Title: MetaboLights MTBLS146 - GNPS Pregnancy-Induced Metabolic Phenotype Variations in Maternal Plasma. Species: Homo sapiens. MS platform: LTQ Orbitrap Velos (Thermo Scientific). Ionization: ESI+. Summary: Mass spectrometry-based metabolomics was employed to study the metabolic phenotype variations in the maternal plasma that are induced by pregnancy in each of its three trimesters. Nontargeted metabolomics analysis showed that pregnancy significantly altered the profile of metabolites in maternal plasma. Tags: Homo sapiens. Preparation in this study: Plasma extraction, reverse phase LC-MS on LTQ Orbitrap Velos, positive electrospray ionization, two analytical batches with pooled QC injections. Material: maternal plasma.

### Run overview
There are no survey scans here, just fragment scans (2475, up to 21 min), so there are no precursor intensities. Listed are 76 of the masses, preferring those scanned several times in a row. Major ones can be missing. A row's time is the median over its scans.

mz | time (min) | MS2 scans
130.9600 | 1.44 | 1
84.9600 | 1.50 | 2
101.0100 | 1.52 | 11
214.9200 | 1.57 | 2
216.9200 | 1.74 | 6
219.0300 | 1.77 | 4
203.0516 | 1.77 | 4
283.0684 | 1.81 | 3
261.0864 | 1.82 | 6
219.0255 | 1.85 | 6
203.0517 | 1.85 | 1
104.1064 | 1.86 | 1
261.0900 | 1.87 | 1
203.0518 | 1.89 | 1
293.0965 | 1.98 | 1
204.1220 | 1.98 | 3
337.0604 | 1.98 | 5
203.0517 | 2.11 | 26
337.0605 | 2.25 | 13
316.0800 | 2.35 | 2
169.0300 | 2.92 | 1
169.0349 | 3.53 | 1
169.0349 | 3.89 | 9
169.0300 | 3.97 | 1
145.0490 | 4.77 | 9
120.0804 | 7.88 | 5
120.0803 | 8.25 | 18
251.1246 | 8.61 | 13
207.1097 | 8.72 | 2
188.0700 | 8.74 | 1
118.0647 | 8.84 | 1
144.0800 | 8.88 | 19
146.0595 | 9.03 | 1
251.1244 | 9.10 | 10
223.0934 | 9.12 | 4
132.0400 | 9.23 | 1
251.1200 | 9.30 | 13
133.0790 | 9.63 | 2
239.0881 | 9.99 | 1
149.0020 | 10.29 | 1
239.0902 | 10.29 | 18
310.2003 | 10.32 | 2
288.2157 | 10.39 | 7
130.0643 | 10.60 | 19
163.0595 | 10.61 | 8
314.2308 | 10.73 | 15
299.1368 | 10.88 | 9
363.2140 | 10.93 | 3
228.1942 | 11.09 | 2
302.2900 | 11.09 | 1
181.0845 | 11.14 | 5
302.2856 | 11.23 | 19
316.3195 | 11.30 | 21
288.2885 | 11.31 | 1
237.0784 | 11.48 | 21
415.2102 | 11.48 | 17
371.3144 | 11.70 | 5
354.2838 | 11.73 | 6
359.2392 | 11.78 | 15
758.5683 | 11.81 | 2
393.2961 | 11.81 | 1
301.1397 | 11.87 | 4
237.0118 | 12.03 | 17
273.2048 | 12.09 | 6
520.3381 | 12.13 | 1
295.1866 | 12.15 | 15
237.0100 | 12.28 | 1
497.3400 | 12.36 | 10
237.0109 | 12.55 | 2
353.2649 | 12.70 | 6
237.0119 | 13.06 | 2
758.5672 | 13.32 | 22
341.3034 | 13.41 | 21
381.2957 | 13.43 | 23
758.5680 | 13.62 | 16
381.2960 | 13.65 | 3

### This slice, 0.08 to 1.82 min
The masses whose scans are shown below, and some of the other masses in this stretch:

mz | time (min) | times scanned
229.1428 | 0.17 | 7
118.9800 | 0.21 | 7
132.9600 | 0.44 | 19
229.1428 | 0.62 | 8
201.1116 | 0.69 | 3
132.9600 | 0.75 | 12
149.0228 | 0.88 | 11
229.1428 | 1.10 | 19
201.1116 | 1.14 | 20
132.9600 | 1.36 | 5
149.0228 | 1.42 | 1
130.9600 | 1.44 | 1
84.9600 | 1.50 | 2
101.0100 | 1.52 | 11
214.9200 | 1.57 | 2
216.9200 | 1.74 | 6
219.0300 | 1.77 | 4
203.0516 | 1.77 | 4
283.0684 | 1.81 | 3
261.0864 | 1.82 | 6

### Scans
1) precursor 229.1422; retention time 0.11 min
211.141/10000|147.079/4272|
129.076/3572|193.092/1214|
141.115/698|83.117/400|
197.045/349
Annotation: Ion formula probably C12H21O4+. A better scan would help confirm this. Much of the strong signal is not assigned to this ion.

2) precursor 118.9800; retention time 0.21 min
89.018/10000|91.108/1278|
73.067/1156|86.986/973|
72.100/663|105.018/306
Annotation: Reads as inorganic or metal-containing ion. A better scan would help confirm this. (p = 0.78)

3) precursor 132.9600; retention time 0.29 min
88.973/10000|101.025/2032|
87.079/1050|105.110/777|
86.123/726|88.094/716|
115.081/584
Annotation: Reads as inorganic or metal-containing ion. A better scan would help confirm this. (p = 0.78)

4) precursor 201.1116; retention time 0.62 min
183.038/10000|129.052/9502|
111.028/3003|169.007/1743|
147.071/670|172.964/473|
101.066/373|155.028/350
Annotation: Ion formula probably C10H17O4+. A better scan would help confirm this. Much of the strong signal is not assigned to this ion.

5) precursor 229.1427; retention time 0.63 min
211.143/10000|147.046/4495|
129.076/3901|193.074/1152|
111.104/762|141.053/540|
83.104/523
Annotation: Ion formula probably C12H21O4+. Much of the strong signal is not assigned to this ion.

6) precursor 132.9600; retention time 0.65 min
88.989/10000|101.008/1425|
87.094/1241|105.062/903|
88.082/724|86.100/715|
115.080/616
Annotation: Reads as inorganic or metal-containing ion. A better scan would help confirm this. (p = 0.78)

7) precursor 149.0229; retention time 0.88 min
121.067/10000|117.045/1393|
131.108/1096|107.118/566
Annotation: Ion formula probably C8H5O3+. A better scan would help confirm this. Much of the strong signal is not assigned to this ion.

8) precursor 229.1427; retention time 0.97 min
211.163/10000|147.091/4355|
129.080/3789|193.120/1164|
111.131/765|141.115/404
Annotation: Ion formula probably C12H21O4+. A better scan would help confirm this. Much of the strong signal is not assigned to this ion.

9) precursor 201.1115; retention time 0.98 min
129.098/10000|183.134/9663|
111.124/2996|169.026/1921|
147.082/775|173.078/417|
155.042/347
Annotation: Ion formula probably C10H17O4+. A better scan would help confirm this. Much of the strong signal is not assigned to this ion.

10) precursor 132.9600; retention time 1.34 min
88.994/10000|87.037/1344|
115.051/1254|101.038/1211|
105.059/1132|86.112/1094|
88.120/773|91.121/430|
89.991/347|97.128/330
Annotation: Reads as inorganic or metal-containing ion. A better scan would help confirm this. (p = 0.78)

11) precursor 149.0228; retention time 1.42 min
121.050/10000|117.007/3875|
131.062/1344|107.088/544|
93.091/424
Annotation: Ion formula probably C8H5O3+. A better scan would help confirm this. Much of the strong signal is not assigned to this ion.

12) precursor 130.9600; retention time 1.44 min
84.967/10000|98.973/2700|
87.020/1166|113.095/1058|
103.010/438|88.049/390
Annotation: Reads as inorganic or metal-containing ion. A better scan would help confirm this. (p = 0.78)

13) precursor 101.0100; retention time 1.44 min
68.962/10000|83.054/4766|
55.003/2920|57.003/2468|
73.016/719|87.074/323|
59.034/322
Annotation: Reads as inorganic or metal-containing ion. A better scan would help confirm this. (p = 0.78)

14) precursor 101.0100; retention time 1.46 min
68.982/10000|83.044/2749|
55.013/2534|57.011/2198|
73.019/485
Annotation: Reads as inorganic or metal-containing ion. (p = 0.80)

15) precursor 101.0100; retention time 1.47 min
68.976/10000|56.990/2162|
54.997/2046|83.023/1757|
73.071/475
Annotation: Reads as inorganic or metal-containing ion. A better scan would help confirm this. (p = 0.78)

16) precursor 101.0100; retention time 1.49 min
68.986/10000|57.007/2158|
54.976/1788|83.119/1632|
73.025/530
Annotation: Reads as inorganic or metal-containing ion. A better scan would help confirm this. (p = 0.69)

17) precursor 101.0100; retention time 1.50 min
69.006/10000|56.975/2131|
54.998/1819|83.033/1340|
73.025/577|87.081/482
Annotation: Reads as inorganic or metal-containing ion. A better scan would help confirm this. (p = 0.78)

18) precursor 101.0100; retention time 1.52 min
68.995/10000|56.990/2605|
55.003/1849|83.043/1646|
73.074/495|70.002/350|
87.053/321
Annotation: Reads as inorganic or metal-containing ion. A better scan would help confirm this. (p = 0.78)

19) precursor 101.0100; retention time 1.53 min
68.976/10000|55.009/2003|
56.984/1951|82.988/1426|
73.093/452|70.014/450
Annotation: Reads as inorganic or metal-containing ion. A better scan would help confirm this. (p = 0.78)

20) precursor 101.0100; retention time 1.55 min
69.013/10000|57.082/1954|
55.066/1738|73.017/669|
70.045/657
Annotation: Reads as inorganic or metal-containing ion. A better scan would help confirm this. (p = 0.78)

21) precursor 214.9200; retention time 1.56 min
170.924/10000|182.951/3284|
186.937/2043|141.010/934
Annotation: Reads as inorganic or metal-containing ion. (p = 0.80)

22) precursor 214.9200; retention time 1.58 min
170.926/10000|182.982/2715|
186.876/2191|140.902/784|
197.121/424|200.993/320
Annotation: Reads as inorganic or metal-containing ion. A better scan would help confirm this. (p = 0.78)

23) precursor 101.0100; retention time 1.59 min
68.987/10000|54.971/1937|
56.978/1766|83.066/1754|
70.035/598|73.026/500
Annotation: Reads as inorganic or metal-containing ion. (p = 0.65)

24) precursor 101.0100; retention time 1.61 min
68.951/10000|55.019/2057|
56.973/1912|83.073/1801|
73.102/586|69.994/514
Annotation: Reads as inorganic or metal-containing ion. A better scan would help confirm this. (p = 0.78)

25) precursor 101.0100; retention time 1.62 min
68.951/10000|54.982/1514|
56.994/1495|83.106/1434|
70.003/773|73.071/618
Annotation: Reads as inorganic or metal-containing ion. A better scan would help confirm this. (p = 0.78)

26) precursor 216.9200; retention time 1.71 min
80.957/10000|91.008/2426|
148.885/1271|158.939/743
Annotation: Reads as inorganic or metal-containing ion. A better scan would help confirm this. (p = 0.78)

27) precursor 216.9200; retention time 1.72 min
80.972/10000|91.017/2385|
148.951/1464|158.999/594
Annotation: Reads as inorganic or metal-containing ion. (p = 0.80)

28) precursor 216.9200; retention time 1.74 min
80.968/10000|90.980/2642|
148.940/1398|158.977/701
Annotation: Reads as inorganic or metal-containing ion. (p = 0.80)

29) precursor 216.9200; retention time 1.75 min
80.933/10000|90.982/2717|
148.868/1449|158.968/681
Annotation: Reads as inorganic or metal-containing ion. (p = 0.80)

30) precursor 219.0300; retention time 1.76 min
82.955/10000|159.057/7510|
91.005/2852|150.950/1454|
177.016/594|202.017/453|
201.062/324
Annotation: Reads as inorganic or metal-containing ion. A better scan would help confirm this. (p = 0.78)

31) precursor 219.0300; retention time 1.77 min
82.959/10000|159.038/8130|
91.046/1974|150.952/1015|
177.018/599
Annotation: Reads as inorganic or metal-containing ion. A better scan would help confirm this. (p = 0.78)

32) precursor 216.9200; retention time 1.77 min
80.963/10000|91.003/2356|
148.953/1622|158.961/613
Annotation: Reads as inorganic or metal-containing ion. A better scan would help confirm this. (p = 0.78)

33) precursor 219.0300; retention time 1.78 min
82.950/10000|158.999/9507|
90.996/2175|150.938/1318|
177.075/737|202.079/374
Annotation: Reads as inorganic or metal-containing ion. A better scan would help confirm this. (p = 0.78)

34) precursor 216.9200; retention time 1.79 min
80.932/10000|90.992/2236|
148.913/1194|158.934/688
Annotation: Reads as inorganic or metal-containing ion. A better scan would help confirm this. (p = 0.78)

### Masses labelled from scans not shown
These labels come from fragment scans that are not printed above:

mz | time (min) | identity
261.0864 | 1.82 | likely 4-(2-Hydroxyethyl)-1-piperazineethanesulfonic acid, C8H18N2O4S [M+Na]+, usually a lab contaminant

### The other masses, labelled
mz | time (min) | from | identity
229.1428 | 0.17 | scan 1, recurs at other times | tentatively C12H21O4+ (the spectrum may be mixed) (perhaps background, or a peak's tail)
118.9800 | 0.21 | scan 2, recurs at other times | probably an inorganic or metal-containing ion (perhaps background, or a peak's tail)
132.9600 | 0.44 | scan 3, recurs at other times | probably an inorganic or metal-containing ion (perhaps background, or a peak's tail)
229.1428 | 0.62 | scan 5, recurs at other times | tentatively C12H21O4+ (the spectrum may be mixed) (perhaps background, or a peak's tail)
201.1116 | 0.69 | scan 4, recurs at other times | tentatively C10H17O4+ (the spectrum may be mixed) (perhaps background, or a peak's tail)
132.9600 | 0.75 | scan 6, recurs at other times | probably an inorganic or metal-containing ion (perhaps background, or a peak's tail)
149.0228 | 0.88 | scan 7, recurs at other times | tentatively C8H5O3+ (the spectrum may be mixed) (perhaps background, or a peak's tail)
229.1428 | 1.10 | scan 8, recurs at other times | tentatively C12H21O4+ (the spectrum may be mixed) (perhaps background, or a peak's tail)
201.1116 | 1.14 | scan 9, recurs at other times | tentatively C10H17O4+ (the spectrum may be mixed) (perhaps background, or a peak's tail)
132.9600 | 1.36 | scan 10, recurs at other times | probably an inorganic or metal-containing ion (perhaps background, or a peak's tail)
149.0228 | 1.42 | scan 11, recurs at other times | tentatively C8H5O3+ (the spectrum may be mixed) (perhaps background, or a peak's tail)
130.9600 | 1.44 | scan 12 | probably an inorganic or metal-containing ion
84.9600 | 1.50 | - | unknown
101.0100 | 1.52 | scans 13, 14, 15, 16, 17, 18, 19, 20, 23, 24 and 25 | probably an inorganic or metal-containing ion
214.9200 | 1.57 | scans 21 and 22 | probably an inorganic or metal-containing ion
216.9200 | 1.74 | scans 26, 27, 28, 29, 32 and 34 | probably an inorganic or metal-containing ion
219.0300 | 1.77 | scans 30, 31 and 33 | probably an inorganic or metal-containing ion
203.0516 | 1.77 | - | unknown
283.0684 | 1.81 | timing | probably [M+2Na-H]+ of the molecule that gives 261.0864 (C8H18N2O4S), usually a lab contaminant

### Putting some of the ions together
- At 1.82 min, 2 masses probably come from one molecule, likely 4-(2-Hydroxyethyl)-1-piperazineethanesulfonic acid (C8H18N2O4S), usually a lab contaminant: 261.0864 [M+Na]+ and 283.0684 [M+2Na-H]+.